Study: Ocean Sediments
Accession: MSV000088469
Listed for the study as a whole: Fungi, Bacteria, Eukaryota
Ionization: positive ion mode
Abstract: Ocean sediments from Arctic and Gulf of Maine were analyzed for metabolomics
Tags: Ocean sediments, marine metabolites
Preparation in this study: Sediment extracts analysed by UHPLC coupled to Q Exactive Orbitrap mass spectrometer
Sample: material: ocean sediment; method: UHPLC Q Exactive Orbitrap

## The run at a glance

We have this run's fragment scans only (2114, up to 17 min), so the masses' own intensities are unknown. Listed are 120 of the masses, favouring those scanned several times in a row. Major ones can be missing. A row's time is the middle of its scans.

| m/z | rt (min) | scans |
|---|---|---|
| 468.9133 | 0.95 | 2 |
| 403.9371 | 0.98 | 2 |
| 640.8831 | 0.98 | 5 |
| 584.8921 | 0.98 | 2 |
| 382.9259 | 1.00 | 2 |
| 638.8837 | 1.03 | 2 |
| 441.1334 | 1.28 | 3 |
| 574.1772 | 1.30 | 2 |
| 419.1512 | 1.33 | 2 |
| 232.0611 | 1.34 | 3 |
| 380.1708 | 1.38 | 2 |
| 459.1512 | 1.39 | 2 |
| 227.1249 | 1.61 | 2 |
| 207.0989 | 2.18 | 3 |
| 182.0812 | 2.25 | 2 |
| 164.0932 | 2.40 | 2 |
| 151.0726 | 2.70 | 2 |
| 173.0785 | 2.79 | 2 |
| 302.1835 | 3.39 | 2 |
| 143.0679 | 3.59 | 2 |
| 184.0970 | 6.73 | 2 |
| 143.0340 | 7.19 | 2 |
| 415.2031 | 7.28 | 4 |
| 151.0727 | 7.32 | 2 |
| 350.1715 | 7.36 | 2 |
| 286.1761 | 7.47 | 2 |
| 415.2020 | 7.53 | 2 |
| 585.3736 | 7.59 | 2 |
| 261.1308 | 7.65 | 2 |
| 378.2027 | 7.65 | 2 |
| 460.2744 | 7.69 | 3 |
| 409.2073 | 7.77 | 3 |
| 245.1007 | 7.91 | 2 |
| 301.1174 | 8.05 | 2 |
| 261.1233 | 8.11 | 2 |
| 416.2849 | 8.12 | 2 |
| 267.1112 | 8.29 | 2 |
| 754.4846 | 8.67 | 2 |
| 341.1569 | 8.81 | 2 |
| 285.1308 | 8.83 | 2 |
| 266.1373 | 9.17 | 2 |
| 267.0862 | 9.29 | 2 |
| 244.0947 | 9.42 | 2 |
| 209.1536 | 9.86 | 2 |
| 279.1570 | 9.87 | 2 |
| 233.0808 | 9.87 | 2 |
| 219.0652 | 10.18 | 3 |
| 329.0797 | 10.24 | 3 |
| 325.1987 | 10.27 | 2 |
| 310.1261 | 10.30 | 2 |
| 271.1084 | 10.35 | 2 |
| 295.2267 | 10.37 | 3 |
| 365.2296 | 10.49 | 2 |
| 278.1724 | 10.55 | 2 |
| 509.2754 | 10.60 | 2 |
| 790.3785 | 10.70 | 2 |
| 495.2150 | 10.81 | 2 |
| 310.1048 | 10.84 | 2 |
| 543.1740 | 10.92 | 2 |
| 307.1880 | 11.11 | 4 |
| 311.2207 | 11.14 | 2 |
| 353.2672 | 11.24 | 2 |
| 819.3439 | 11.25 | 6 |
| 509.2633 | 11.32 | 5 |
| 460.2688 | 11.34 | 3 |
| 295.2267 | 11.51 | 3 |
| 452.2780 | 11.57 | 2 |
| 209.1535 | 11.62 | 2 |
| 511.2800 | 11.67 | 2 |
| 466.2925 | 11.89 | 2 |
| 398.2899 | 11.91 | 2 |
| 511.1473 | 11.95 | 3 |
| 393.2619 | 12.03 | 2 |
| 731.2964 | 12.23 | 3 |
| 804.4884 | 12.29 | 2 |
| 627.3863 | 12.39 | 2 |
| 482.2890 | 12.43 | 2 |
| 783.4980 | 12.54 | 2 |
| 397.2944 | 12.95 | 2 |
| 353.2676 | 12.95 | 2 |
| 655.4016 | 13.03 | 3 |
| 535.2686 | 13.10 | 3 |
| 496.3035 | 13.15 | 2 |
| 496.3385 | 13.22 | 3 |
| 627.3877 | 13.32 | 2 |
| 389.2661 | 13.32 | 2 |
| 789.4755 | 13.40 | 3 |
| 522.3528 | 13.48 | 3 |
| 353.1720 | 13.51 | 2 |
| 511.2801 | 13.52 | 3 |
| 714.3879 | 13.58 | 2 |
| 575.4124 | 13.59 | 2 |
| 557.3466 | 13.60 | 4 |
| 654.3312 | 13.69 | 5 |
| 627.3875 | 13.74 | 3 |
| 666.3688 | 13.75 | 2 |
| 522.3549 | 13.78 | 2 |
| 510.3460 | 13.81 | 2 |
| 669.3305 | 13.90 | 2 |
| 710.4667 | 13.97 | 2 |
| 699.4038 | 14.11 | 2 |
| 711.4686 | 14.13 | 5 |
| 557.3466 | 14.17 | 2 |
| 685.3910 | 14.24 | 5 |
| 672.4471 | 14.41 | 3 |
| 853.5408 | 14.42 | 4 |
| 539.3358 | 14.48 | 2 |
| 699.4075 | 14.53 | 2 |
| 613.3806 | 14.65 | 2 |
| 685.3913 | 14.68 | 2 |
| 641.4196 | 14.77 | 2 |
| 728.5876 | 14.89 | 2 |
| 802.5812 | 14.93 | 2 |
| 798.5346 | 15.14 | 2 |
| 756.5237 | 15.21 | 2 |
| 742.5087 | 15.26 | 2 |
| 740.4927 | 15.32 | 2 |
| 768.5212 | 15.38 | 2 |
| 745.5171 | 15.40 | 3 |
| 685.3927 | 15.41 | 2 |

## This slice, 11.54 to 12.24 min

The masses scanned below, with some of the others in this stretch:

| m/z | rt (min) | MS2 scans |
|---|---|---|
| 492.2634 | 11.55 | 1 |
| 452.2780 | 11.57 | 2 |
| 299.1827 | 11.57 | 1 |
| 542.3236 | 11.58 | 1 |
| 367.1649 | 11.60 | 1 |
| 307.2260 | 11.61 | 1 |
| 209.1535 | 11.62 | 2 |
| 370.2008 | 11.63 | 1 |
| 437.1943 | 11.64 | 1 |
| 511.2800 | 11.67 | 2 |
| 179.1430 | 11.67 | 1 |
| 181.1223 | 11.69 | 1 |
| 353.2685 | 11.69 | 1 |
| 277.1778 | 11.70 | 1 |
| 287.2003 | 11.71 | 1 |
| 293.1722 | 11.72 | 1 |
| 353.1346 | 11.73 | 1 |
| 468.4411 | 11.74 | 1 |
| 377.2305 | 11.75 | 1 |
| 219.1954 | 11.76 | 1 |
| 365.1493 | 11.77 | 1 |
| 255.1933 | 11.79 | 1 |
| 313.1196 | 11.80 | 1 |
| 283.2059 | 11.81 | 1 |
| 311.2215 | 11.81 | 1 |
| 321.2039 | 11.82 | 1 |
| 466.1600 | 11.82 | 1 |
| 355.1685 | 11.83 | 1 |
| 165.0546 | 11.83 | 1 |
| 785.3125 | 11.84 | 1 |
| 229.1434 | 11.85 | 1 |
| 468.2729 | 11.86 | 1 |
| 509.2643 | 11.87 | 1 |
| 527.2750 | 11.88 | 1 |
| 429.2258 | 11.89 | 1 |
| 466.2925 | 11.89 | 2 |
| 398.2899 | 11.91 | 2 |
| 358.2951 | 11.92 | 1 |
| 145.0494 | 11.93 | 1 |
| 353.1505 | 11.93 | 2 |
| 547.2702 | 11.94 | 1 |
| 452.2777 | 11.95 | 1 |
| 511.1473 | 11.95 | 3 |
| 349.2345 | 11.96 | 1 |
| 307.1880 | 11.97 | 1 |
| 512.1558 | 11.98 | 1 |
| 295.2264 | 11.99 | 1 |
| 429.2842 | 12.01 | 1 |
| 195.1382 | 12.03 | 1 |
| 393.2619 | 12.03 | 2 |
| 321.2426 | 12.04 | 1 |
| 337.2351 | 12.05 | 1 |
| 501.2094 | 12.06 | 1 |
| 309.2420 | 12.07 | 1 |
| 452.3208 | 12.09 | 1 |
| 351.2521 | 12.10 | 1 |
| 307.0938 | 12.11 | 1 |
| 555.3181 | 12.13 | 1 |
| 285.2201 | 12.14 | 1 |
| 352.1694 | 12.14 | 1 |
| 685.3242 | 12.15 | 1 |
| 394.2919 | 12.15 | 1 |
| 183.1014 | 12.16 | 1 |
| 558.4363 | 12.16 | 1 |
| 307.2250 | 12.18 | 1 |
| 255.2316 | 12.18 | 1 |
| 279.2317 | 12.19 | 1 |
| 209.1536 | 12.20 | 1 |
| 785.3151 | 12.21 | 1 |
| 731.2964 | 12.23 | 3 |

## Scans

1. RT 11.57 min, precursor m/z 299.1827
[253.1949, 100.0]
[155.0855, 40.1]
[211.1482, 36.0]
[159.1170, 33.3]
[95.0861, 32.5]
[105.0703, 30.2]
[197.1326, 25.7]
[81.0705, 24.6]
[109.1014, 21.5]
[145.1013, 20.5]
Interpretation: Formula candidates: C20H27S+ 0.85. If C20H27S+: assigned product ions: 253.1949 C19H25+, 211.1482 C16H19+, 197.1326 C15H17+, 159.1170 C12H15+, 155.0855 C12H11+, 145.1013 C11H13+, 109.1014 C8H13+, 105.0703 C8H9+, 95.0861 C7H11+, 81.0705 C6H9+.

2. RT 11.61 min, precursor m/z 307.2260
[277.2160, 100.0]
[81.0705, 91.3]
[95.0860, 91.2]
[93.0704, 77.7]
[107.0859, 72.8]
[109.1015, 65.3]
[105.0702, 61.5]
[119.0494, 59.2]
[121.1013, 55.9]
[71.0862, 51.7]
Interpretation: A weak lead: MG 16:3, C19H32O4, [M+H-H2O]+. (p = 0.56).
Peak formulas, by exact mass:
- m/z 277.2160 C18H29O2+ (loss of CH2O)
- m/z 121.1013 C9H13+
- m/z 119.0494 C8H7O+
- m/z 109.1015 C8H13+
- m/z 107.0859 C8H11+
- m/z 105.0702 C8H9+
- m/z 95.0860 C7H11+
- m/z 93.0704 C7H9+
- m/z 81.0705 C6H9+
- m/z 71.0862 C5H11+

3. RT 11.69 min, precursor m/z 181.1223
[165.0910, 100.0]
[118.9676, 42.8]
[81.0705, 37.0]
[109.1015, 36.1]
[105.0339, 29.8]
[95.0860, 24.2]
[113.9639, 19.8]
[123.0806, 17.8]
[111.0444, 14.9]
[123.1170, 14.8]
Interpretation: Ion C11H17O2+, likely [M+H]+ of C11H16O2; structure open. (p = 0.76).
Peak formulas, by exact mass:
- m/z 165.0910 C10H13O2+ (loss of CH4)
- m/z 123.1170 C9H15+ (loss of C2H2O2)
- m/z 123.0806 C8H11O+ (loss of C3H6O)
- m/z 111.0444 C6H7O2+ (loss of C5H10)
- m/z 109.1015 C8H13+ (loss of C3H4O2)
- m/z 95.0860 C7H11+ (loss of C4H6O2)
- m/z 81.0705 C6H9+

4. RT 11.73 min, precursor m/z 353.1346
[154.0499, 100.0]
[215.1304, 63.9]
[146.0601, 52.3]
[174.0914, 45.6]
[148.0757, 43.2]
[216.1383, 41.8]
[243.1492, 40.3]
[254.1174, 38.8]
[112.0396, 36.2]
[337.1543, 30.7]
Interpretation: Formula candidates: C16H21N2O7+ 0.60. Top candidate: [M+H]+ of C16H20N2O7. If C16H21N2O7+: assigned ions: 216.1383 C14H18NO+, 174.0914 C11H12NO+, 154.0499 C7H8NO3+, 148.0757 C9H10NO+, 146.0601 C9H8NO+, 112.0396 C5H6NO2+.

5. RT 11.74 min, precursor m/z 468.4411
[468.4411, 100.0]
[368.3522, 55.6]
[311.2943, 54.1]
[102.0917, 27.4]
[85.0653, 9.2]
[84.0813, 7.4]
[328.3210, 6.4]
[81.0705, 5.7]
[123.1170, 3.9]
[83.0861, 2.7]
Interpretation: Likely CCCCCCCCCCCCCCCCCC(=O)OCCN1C(C)(C)CC(O)CC1(C)C or a close isomer (C29H57NO3, [M+H]+). (p = 0.71). Class: Fatty Acyls.
Peak formulas, by exact mass:
- m/z 468.4411 C29H58NO3+ (precursor)
- m/z 368.3522 C23H46NO2+
- m/z 328.3210 C20H42NO2+
- m/z 311.2943 C20H39O2+
- m/z 123.1170 C9H15+
- m/z 102.0917 C5H12NO+
- m/z 85.0653 C5H9O+
- m/z 84.0813 C5H10N+
- m/z 83.0861 C6H11+
- m/z 81.0705 C6H9+

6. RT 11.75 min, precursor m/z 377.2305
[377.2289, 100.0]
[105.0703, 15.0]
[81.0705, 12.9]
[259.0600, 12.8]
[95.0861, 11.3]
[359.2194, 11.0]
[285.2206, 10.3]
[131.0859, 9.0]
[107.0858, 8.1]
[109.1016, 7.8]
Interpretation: Fragments with one fitting formula: 131.0859 C10H11+, 109.1016 C8H13+, 107.0858 C8H11+, 105.0703 C8H9+, 95.0861 C7H11+, 81.0705 C6H9+.

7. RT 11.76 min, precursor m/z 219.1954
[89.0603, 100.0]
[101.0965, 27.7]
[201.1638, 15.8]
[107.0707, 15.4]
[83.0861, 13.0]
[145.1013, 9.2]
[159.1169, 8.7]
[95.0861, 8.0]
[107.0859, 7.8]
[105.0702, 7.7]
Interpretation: Tentatively 1-[2-(2-butoxyethoxy)ethoxy]butane, CCCCOCCOCCOCCCC or a related isomer (C12H26O3, [M+H]+). (p = 0.50).
Peak formulas, by exact mass:
- m/z 107.0859 C8H11+
- m/z 107.0707 C4H11O3+
- m/z 101.0965 C6H13O+
- m/z 95.0861 C7H11+
- m/z 83.0861 C6H11+

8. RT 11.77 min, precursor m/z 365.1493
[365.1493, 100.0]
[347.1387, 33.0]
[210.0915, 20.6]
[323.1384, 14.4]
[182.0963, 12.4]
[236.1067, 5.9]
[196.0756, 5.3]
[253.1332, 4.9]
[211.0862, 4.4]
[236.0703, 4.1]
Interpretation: Ion C21H21N2O4+, likely [M+H]+ of C21H20N2O4; structure open. (p = 0.88).
Peak formulas, by exact mass:
- m/z 365.1493 C21H21N2O4+ (precursor)
- m/z 347.1387 C21H19N2O3+ (loss of H2O)
- m/z 253.1332 C16H17N2O+
- m/z 236.1067 C16H14NO+
- m/z 236.0703 C15H10NO2+
- m/z 211.0862 C13H11N2O+
- m/z 210.0915 C14H12NO+
- m/z 196.0756 C13H10NO+
- m/z 182.0963 C13H12N+

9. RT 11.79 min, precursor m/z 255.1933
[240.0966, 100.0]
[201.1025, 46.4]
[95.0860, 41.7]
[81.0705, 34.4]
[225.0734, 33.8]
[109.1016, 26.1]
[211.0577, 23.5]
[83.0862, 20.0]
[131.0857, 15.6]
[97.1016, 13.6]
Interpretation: Unknown.

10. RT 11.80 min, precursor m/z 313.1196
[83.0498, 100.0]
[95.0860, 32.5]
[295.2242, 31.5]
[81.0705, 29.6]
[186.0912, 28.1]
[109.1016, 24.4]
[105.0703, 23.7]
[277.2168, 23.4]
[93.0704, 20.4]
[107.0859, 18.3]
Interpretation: Fragments with one fitting formula: 109.1016 C8H13+, 107.0859 C8H11+, 105.0703 C8H9+, 95.0860 C7H11+, 93.0704 C7H9+, 83.0498 C5H7O+, 81.0705 C6H9+.

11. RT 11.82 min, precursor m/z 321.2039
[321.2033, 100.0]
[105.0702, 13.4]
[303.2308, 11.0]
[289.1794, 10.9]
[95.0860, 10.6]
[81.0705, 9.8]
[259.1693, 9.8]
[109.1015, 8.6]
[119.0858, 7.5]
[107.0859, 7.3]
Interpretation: Neutral losses: CH4O to 289.1794. Fragments with one fitting formula: 119.0858 C9H11+, 109.1015 C8H13+, 107.0859 C8H11+, 105.0702 C8H9+, 95.0860 C7H11+, 81.0705 C6H9+.

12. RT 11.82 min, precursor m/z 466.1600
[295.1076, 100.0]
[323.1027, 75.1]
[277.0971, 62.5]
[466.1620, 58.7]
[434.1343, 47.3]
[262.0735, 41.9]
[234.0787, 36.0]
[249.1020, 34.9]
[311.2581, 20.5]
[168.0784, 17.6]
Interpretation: Neutral losses: CH4O to 434.1343. Formula candidates: C24H24N3O7+ 0.52. Top candidate: [M+H]+ of C24H23N3O7. If C24H24N3O7+: fragments: 434.1343 C23H20N3O6+, 323.1027 C18H15N2O4+, 295.1076 C17H15N2O3+, 277.0971 C17H13N2O2+, 249.1020 C16H13N2O+.

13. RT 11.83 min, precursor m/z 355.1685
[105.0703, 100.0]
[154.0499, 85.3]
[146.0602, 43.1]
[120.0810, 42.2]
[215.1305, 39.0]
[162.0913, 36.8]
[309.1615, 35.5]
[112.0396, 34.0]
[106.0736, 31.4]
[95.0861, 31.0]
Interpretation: Formula candidates: C17H27N2O4S+ 0.86. Top candidate: [M+H]+ of C17H26N2O4S. If C17H27N2O4S+: assigned product ions: 162.0913 C10H12NO+, 154.0499 C7H8NO3+, 146.0602 C9H8NO+, 120.0810 C8H10N+, 112.0396 C5H6NO2+, 105.0703 C8H9+, 95.0861 C7H11+.

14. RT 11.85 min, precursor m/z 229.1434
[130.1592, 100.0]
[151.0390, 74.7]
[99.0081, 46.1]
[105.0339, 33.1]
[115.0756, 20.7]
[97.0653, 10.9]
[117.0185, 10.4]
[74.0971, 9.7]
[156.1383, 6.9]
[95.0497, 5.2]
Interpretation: Ion C12H21O4+, likely [M+H]+ of C12H20O4; structure open.

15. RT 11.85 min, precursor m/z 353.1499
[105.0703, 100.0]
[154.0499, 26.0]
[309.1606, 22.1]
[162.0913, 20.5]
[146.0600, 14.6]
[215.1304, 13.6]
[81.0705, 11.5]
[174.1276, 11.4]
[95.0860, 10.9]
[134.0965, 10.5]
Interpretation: Neutral losses: CO2 to 309.1606. Formula candidates: C20H21N2O4+ 0.78. Top candidate: [M+H]+ of C20H20N2O4. If C20H21N2O4+: fragments: 309.1606 C19H21N2O2+, 174.1276 C12H16N+, 162.0913 C10H12NO+, 154.0499 C7H8NO3+, 146.0600 C9H8NO+, 134.0965 C9H12N+, 105.0703 C8H9+, 95.0860 C7H11+, 81.0705 C6H9+.

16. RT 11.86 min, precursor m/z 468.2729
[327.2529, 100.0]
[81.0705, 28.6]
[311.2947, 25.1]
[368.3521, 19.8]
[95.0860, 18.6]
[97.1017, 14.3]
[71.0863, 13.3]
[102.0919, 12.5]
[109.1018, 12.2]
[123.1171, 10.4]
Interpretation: Ion C21H43NO8P+, likely [M+H]+ of C21H42NO8P; structure open. (p = 0.85).
Peak formulas, by exact mass:
- m/z 327.2529 C19H35O4+
- m/z 311.2947 C20H39O2+
- m/z 123.1171 C9H15+
- m/z 109.1018 C8H13+
- m/z 102.0919 C5H12NO+
- m/z 97.1017 C7H13+
- m/z 95.0860 C7H11+
- m/z 81.0705 C6H9+
- m/z 71.0863 C5H11+

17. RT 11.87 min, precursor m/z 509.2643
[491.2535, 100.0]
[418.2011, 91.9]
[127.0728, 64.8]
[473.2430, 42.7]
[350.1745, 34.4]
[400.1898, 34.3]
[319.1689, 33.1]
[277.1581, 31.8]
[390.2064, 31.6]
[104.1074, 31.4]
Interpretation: Ion C29H37N2O6+, likely [M+H]+ of C29H36N2O6; structure open. (p = 0.85).
Peak formulas, by exact mass:
- m/z 491.2535 C29H35N2O5+ (loss of H2O)
- m/z 473.2430 C29H33N2O4+ (loss of 2 H2O)
- m/z 418.2011 C26H28NO4+ (loss of C3H9NO2)
- m/z 400.1898 C23H28O6+•
- m/z 390.2064 C25H28NO3+
- m/z 104.1074 C5H14NO+

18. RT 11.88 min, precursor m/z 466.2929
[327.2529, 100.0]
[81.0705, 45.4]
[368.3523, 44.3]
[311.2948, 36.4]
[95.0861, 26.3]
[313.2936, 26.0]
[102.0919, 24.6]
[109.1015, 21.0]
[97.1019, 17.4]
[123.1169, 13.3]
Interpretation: Fragments with one fitting formula: 123.1169 C9H15+, 109.1015 C8H13+, 102.0919 C5H12NO+, 97.1019 C7H13+, 95.0861 C7H11+, 81.0705 C6H9+.

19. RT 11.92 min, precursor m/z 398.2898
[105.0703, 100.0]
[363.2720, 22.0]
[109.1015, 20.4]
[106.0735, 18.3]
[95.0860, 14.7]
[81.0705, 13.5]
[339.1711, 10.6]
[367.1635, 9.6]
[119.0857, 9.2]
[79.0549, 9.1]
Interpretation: Formula candidates: C22H40NO5+ 0.61. If C22H40NO5+: peaks explained: 119.0857 C9H11+, 109.1015 C8H13+, 105.0703 C8H9+, 95.0860 C7H11+, 81.0705 C6H9+, 79.0549 C6H7+.

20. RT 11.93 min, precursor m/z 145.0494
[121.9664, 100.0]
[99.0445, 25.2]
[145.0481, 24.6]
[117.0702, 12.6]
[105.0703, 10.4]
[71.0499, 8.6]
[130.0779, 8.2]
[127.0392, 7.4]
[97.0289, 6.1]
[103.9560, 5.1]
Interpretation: Ion formula C6H9O4+; adduct and structure open. Some main peaks are unassigned, so the spectrum may be mixed.

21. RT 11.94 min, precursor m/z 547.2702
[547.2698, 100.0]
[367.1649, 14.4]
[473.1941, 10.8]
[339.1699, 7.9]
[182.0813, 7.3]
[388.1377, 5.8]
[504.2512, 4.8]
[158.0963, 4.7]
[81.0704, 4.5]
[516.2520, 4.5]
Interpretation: Fragments with one fitting formula: 158.0963 C11H12N+, 81.0704 C6H9+.

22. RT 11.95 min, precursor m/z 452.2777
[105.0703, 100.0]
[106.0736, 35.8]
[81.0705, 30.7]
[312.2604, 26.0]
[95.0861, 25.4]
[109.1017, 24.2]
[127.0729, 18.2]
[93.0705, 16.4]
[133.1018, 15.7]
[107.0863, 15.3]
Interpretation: Fragments with one fitting formula: 133.1018 C10H13+, 109.1017 C8H13+, 107.0863 C8H11+, 105.0703 C8H9+, 95.0861 C7H11+, 93.0705 C7H9+, 81.0705 C6H9+.

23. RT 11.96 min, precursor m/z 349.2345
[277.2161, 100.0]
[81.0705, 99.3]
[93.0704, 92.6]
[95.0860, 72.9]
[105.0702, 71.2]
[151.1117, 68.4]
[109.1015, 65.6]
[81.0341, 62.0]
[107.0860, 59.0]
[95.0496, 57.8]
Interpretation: Fragments with one fitting formula: 151.1117 C10H15O+, 109.1015 C8H13+, 107.0860 C8H11+, 105.0702 C8H9+, 95.0860 C7H11+, 95.0496 C6H7O+, 93.0704 C7H9+, 81.0705 C6H9+, 81.0341 C5H5O+. Formula candidates: C19H34NaO4+ 0.09. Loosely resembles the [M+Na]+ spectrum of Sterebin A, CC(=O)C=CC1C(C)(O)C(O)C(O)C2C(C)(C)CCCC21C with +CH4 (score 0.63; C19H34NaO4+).

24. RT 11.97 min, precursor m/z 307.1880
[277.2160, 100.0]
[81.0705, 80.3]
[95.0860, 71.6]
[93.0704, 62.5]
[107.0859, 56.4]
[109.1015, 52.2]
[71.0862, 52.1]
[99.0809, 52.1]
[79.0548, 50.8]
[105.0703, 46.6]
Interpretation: Fragments with one fitting formula: 109.1015 C8H13+, 107.0859 C8H11+, 105.0703 C8H9+, 99.0809 C6H11O+, 95.0860 C7H11+, 93.0704 C7H9+, 81.0705 C6H9+, 79.0548 C6H7+, 71.0862 C5H11+.

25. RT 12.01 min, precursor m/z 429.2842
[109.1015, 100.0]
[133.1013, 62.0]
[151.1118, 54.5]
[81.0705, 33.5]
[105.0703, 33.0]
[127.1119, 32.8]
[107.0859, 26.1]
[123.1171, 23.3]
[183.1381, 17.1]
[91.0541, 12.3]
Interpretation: Ion C23H41O7+, likely [M+H]+ of C23H40O7; structure open. (p = 0.83).
Ranked candidates for C23H40O7 [M+H]+:
- CCCCCC(CC(O)CC(=O)OC(CC=CC(=O)OC)CCCCC)OC(C)=O (in silico) 0.06
- CCCCCC1CC(OC)CC(=O)OC(CCCCC)CC(OC(C)=O)CC(=O)O1 (in silico) 0.04
- none of these 0.90
Peak formulas, by exact mass:
- m/z 183.1381 C11H19O2+
- m/z 151.1118 C10H15O+
- m/z 133.1013 C10H13+
- m/z 127.1119 C8H15O+
- m/z 123.1171 C9H15+
- m/z 109.1015 C8H13+
- m/z 107.0859 C8H11+
- m/z 105.0703 C8H9+
- m/z 91.0541 C7H7+
- m/z 81.0705 C6H9+

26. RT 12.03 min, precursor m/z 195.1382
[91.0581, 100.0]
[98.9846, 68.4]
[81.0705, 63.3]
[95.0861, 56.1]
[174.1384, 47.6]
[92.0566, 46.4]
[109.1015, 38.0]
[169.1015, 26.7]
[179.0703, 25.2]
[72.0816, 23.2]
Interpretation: Fragments with one fitting formula: 109.1015 C8H13+, 95.0861 C7H11+, 81.0705 C6H9+.

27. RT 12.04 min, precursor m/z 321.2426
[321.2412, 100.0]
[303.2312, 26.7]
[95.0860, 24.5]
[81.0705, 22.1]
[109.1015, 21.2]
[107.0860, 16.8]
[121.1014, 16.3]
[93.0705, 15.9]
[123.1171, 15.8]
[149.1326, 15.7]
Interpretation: Fragments with one fitting formula: 149.1326 C11H17+, 123.1171 C9H15+, 121.1014 C9H13+, 109.1015 C8H13+, 107.0860 C8H11+, 95.0860 C7H11+, 93.0705 C7H9+, 81.0705 C6H9+.

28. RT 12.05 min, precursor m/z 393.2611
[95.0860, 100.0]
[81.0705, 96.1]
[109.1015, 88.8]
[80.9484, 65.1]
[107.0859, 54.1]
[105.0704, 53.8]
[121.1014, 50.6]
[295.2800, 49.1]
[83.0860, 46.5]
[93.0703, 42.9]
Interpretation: Fragments with one fitting formula: 121.1014 C9H13+, 109.1015 C8H13+, 107.0859 C8H11+, 105.0704 C8H9+, 95.0860 C7H11+, 93.0703 C7H9+, 83.0860 C6H11+, 81.0705 C6H9+. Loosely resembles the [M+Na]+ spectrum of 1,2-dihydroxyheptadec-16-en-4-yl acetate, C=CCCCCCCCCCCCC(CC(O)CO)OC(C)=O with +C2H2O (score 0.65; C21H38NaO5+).

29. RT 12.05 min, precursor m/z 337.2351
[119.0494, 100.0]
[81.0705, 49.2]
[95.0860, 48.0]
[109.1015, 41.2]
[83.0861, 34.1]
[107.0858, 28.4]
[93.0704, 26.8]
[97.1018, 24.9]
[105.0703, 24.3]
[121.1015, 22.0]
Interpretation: Tentative composition C18H34NaO4+. This spectrum alone may not be enough to confirm it. (p = 0.61).
Peak formulas, by exact mass:
- m/z 121.1015 C9H13+
- m/z 119.0494 C8H7O+
- m/z 109.1015 C8H13+
- m/z 107.0858 C8H11+
- m/z 105.0703 C8H9+
- m/z 97.1018 C7H13+
- m/z 95.0860 C7H11+
- m/z 93.0704 C7H9+
- m/z 83.0861 C6H11+
- m/z 81.0705 C6H9+

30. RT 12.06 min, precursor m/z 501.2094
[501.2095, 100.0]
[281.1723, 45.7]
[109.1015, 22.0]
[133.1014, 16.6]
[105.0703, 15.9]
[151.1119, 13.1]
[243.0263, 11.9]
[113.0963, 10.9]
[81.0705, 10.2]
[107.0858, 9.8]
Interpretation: Fragments with one fitting formula: 151.1119 C10H15O+, 133.1014 C10H13+, 113.0963 C7H13O+, 109.1015 C8H13+, 107.0858 C8H11+, 105.0703 C8H9+, 81.0705 C6H9+. Formula candidates: C25H34NaO9+ 0.33.

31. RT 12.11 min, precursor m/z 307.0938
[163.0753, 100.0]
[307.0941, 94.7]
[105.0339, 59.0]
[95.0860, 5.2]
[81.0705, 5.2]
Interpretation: Ion C17H16NaO4+, likely [M+Na]+ of C17H16O4; structure open. (p = 0.88).
Ranked candidates for C17H16O4 [M+Na]+:
- CC(COC(=O)c1ccccc1)OC(=O)c1ccccc1 0.47
- 3-benzoyloxypropyl benzoate, O=C(OCCCOC(=O)c1ccccc1)c1ccccc1 0.14
- none of these 0.39
Peak formulas, by exact mass:
- m/z 307.0941 C17H16NaO4+ (precursor)
- m/z 163.0753 C10H11O2+
- m/z 105.0339 C7H5O+
- m/z 95.0860 C7H11+
- m/z 81.0705 C6H9+

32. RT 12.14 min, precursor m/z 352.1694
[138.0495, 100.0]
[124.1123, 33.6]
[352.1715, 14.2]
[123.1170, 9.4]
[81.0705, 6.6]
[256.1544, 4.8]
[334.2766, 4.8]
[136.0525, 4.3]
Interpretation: Fragments with one fitting formula: 124.1123 C8H14N+, 123.1170 C9H15+, 81.0705 C6H9+.

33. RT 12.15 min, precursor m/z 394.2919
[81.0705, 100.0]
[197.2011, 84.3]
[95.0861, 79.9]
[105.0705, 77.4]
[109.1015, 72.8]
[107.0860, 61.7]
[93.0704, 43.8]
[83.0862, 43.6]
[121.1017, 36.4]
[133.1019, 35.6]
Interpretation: Fragments with one fitting formula: 133.1019 C10H13+, 121.1017 C9H13+, 109.1015 C8H13+, 107.0860 C8H11+, 105.0705 C8H9+, 95.0861 C7H11+, 93.0704 C7H9+, 83.0862 C6H11+, 81.0705 C6H9+.

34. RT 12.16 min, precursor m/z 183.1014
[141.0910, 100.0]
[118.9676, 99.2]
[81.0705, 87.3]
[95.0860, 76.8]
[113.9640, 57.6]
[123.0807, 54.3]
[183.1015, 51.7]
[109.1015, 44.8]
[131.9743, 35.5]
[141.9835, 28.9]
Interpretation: Ion C10H15O3+, likely [M+H]+ of C10H14O3; structure open. (p = 0.86).
Peak formulas, by exact mass:
- m/z 183.1015 C10H15O3+ (precursor)
- m/z 141.0910 C8H13O2+ (loss of C2H2O)
- m/z 123.0807 C8H11O+ (loss of C2H4O2)
- m/z 109.1015 C8H13+ (loss of C2H2O3)
- m/z 95.0860 C7H11+ (loss of C3H4O3)
- m/z 81.0705 C6H9+

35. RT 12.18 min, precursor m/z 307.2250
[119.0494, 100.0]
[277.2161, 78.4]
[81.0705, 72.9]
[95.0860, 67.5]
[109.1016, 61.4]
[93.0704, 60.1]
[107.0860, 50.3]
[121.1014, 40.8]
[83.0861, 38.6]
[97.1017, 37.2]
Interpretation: A weak lead: MG 16:3, C19H32O4, [M+H-H2O]+. (p = 0.56).
Peak formulas, by exact mass:
- m/z 277.2161 C18H29O2+ (loss of CH2O)
- m/z 121.1014 C9H13+
- m/z 119.0494 C8H7O+
- m/z 109.1016 C8H13+
- m/z 107.0860 C8H11+
- m/z 97.1017 C7H13+
- m/z 95.0860 C7H11+
- m/z 93.0704 C7H9+
- m/z 83.0861 C6H11+
- m/z 81.0705 C6H9+

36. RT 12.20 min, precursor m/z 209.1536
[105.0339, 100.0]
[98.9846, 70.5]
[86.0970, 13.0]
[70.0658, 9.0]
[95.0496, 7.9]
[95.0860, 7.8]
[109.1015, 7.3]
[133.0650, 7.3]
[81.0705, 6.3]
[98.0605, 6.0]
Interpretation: Fragments with one fitting formula: 109.1015 C8H13+, 95.0860 C7H11+, 95.0496 C6H7O+, 86.0970 C5H12N+, 81.0705 C6H9+.

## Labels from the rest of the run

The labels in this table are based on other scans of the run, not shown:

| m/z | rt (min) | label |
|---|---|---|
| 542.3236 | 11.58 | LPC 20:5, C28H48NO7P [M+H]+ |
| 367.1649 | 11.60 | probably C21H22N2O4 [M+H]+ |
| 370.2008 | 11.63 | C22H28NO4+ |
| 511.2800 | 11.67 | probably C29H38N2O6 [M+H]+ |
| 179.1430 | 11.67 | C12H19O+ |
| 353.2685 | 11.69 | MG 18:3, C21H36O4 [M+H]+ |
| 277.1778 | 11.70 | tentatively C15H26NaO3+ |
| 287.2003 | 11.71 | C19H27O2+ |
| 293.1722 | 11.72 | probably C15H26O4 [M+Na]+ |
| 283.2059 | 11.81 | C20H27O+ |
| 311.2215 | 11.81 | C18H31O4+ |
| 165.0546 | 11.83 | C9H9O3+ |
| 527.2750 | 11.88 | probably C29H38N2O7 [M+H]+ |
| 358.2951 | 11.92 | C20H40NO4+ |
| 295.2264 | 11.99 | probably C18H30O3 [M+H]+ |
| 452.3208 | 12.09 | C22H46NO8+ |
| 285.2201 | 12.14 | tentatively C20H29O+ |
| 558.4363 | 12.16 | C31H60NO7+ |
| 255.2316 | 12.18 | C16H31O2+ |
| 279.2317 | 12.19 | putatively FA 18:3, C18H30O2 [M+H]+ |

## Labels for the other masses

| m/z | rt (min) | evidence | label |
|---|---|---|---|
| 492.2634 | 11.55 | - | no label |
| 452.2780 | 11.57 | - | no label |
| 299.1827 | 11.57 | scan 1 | no label |
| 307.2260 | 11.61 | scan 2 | tentatively MG 16:3, C19H32O4 [M+H-H2O]+ |
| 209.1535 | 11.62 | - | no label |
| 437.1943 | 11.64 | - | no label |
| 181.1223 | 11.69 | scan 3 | probably C11H16O2 [M+H]+ |
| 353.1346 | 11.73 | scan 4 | no label |
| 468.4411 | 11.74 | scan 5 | likely CCCCCCCCCCCCCCCCCC(=O)OCCN1C(C)(C)CC(O)CC1(C)C or an isomer, C29H57NO3 [M+H]+, usually a lab contaminant |
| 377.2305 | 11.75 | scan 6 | no label |
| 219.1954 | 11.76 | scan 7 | tentatively 1-[2-(2-butoxyethoxy)ethoxy]butane or an isomer, C12H26O3 [M+H]+, usually a lab contaminant |
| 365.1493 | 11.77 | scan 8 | probably C21H20N2O4 [M+H]+ |
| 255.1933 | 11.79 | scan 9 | no label |
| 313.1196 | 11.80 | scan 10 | no label |
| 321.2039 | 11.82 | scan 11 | no label |
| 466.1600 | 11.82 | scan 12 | no label |
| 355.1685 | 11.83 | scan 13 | no label |
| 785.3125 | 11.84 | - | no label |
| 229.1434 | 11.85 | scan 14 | probably C12H20O4 [M+H]+ |
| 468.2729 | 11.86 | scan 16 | probably C21H42NO8P [M+H]+ |
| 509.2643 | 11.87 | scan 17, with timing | probably [M+H-H2O]+ of the molecule that gives 527.2750 (C29H38N2O7) |
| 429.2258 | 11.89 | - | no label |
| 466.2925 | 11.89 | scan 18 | no label |
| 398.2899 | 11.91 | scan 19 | no label |
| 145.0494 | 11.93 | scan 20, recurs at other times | probably C6H9O4+ (the spectrum may be mixed) (perhaps background, or a peak's tail) |
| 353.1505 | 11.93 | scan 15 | no label |
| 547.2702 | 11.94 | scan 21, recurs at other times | no label (perhaps background, or a peak's tail) |
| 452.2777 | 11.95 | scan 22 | no label |
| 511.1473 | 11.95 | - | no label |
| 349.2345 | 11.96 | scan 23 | no label |
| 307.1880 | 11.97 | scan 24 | no label |
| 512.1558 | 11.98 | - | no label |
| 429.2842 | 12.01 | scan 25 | probably C23H40O7 [M+H]+ |
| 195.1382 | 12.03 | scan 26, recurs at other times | no label (perhaps background, or a peak's tail) |
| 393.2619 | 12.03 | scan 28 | no label |
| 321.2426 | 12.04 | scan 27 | no label |
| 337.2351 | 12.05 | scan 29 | tentatively C18H34NaO4+ |
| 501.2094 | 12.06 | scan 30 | no label |
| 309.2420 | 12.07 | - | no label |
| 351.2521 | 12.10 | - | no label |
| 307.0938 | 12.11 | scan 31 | probably C17H16O4 [M+Na]+ |
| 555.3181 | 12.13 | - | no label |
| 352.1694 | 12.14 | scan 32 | no label |
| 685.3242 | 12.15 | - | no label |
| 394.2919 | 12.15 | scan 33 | no label |
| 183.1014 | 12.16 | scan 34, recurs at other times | probably C10H14O3 [M+H]+ (perhaps background, or a peak's tail) |
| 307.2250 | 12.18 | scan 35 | tentatively MG 16:3, C19H32O4 [M+H-H2O]+ |
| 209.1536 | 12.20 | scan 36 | no label |
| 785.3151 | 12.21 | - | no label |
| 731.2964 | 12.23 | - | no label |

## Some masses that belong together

- At 11.88 min, 2 masses probably come from one molecule, C29H38N2O7: 527.2750 [M+H]+ and 509.2643 [M+H-H2O]+.